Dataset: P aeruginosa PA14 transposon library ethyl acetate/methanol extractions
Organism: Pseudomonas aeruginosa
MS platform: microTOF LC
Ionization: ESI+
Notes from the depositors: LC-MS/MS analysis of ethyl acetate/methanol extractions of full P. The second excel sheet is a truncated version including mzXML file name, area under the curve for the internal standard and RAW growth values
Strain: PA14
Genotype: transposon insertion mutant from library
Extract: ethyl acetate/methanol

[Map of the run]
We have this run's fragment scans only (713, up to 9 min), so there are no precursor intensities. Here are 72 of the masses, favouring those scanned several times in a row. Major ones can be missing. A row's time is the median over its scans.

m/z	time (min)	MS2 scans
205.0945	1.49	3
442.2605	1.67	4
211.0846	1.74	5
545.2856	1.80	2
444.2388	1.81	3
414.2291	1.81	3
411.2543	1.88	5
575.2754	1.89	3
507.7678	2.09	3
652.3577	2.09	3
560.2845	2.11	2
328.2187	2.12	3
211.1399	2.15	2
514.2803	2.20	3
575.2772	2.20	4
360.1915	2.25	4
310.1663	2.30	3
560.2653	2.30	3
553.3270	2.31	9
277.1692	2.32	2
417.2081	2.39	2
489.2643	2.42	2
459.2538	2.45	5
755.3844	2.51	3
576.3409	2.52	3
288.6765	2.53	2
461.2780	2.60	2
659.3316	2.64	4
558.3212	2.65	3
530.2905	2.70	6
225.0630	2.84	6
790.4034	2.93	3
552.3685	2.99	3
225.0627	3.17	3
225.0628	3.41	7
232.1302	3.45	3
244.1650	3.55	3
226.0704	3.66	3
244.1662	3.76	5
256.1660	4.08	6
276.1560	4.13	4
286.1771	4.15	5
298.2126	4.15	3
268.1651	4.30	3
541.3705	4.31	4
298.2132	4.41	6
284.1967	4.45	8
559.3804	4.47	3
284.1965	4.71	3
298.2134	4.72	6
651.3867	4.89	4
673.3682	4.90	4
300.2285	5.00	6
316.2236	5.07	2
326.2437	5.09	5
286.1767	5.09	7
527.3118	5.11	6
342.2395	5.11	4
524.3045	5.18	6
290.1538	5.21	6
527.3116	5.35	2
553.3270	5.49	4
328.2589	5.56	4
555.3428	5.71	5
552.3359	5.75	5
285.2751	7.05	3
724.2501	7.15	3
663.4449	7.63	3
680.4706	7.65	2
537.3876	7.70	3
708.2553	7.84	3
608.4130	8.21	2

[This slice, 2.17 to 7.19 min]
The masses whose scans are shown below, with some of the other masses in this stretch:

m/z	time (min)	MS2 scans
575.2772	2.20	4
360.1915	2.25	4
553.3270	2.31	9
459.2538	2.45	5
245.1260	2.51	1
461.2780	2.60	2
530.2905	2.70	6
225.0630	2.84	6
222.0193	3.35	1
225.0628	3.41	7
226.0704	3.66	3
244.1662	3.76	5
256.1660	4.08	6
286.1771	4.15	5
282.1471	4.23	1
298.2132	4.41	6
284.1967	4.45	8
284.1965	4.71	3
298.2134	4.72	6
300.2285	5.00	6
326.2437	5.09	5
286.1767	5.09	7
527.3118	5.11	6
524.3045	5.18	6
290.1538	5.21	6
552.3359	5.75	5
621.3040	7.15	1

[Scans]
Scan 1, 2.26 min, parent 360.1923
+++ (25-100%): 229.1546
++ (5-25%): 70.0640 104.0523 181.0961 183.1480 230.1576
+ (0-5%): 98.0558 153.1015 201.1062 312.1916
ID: Likely formula C16H29N3O4S ([M+H]+, ion C16H30N3O4S+).
Annotated peaks: m/z 70.0640 C4H8N+; m/z 104.0523 C4H10NS+; m/z 181.0961 C9H13N2O2+; m/z 183.1480 C10H19N2O+; m/z 201.1062 C9H17N2OS+; m/z 229.1546 C11H21N2O3+
Structure candidates for C16H29N3O4S [M+H]+, most likely first: Met-Pro-Ile, CCC(C)C(NC(=O)C1CCCN1C(=O)C(N)CCSC)C(=O)O (0.26); Met-Pro-Leu, CSCCC(N)C(=O)N1CCCC1C(=O)NC(CC(C)C)C(=O)O (0.21); none of these (0.53)

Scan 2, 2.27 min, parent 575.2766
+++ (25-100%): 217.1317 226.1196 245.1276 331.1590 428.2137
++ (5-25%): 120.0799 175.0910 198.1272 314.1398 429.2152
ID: Likely NC(=O)CCC(NC(=O)C1CCCN1C(=O)C1CCCN1C(=O)C(N)Cc1ccccc1)C(=O)NC(CO)C(=O)O or a close isomer (C27H38N6O8, [M+H]+). Likely class: Polypeptides.
Annotated peaks: m/z 120.0799 C8H10N+; m/z 198.1272 C14H16N+; m/z 226.1196 C10H16N3O3+; m/z 245.1276 C14H17N2O2+

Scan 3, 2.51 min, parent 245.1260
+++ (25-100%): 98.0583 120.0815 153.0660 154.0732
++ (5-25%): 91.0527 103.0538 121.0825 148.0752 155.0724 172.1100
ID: Likely cyclo(L-Phe-D-Pro), O=C1NC(Cc2ccccc2)C(=O)N2CCCC12 or a close isomer (C14H16N2O2, [M+H]+). Likely class: Carboxylic acids and derivatives.
Annotated peaks: m/z 91.0527 C7H7+; m/z 98.0583 C5H8NO+; m/z 103.0538 C8H7+; m/z 120.0815 C8H10N+; m/z 148.0752 C9H10NO+ (C5H7NO lost); m/z 153.0660 C7H9N2O2+ (C7H8 lost); m/z 172.1100 C12H14N+ (C2H3NO2 lost)

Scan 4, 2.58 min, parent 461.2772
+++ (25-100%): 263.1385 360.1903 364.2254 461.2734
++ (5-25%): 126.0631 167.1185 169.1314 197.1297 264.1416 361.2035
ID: Likely formula C22H38N4O5 ([M+Na]+, ion C22H38N4NaO5+). This ion alone may not settle the call.
Annotated peaks: m/z 126.0631 C3H9N3NaO+; m/z 167.1185 C9H15N2O+; m/z 169.1314 C7H18N2NaO+; m/z 364.2254 C19H30N3O4+ (C3H8NNaO lost); m/z 461.2734 C22H38N4NaO5+ (precursor)

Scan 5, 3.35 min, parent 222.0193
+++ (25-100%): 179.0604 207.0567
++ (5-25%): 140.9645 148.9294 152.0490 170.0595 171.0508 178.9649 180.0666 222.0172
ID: Reads as metal adduct ion. A better scan would help confirm this.

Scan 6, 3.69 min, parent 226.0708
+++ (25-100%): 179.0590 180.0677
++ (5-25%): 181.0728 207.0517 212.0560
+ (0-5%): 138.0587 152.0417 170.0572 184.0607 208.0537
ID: Likely phenazine-1-carboxylic acid, O=C(O)c1cccc2nc3ccccc3nc12 (C13H8N2O2, [M+H]+). What was isolated is the M+1 isotope of that ion.

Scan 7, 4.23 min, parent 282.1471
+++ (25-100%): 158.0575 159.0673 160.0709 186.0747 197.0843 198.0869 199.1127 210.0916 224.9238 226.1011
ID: Ion formula probably C18H20NO2+. A better scan would help confirm this. Much of the strong signal is not assigned to this ion.

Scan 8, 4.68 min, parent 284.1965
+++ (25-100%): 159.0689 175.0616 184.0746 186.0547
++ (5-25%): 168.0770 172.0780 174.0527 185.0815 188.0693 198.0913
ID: Reads as calcium adduct ion (CaC13H30N3O+).

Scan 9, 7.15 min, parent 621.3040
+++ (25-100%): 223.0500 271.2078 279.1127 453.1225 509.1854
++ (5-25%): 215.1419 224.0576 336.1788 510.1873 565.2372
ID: Tentatively CC(C)(C)c1ccc(OP2OCC3(CO2)COP(=O)(Oc2ccc(C(C)(C)C)cc2C(C)(C)C)OC3)c(C(C)(C)C)c1 or a related isomer (C33H50O7P2, [M+H]+).
Annotated peaks: m/z 215.1419 C15H19O+; m/z 271.2078 C19H27O+; m/z 453.1225 C21H27O7P2+; m/z 509.1854 C25H35O7P2+
Structure candidates for C33H50O7P2 [M+H]+, most likely first: CC(C)(C)c1ccc(OP2OCC3(CO2)COP(=O)(Oc2ccc(C(C)(C)C)cc2C(C)(C)C)OC3)c(C(C)(C)C)c1 (0.13); none of these (0.87)

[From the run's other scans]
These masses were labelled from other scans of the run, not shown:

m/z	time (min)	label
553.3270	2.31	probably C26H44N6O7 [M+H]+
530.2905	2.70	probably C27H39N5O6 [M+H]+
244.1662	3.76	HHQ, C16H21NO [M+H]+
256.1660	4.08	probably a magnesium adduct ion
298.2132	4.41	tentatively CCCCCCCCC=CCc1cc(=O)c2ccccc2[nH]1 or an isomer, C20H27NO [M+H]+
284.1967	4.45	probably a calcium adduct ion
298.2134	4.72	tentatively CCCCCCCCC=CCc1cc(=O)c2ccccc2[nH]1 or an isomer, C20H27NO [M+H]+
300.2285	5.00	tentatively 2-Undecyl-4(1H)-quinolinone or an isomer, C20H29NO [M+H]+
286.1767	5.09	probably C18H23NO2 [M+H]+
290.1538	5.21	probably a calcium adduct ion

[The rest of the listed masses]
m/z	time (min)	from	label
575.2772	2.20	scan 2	likely NC(=O)CCC(NC(=O)C1CCCN1C(=O)C1CCCN1C(=O)C(N)Cc1ccccc1)C(=O)NC(CO)C(=O)O or an isomer, C27H38N6O8 [M+H]+
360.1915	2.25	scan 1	probably C16H29N3O4S [M+H]+
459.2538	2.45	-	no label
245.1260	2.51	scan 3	likely cyclo(L-Phe-D-Pro) or an isomer, C14H16N2O2 [M+H]+
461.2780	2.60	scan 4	probably C22H38N4O5 [M+Na]+
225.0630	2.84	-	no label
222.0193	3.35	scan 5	probably a metal adduct ion
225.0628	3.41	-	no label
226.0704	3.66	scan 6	perhaps an isotope peak of C13H9N2O2+
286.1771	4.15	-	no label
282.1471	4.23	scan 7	tentatively C18H20NO2+ (the spectrum may be mixed)
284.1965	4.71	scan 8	probably a calcium adduct ion
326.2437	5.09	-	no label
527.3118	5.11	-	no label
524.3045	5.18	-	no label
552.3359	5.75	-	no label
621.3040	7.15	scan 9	tentatively CC(C)(C)c1ccc(OP2OCC3(CO2)COP(=O)(Oc2ccc(C(C)(C)C)cc2C(C)(C)C)OC3)c(C(C)(C)C)c1 or an isomer, C33H50O7P2 [M+H]+, usually a lab contaminant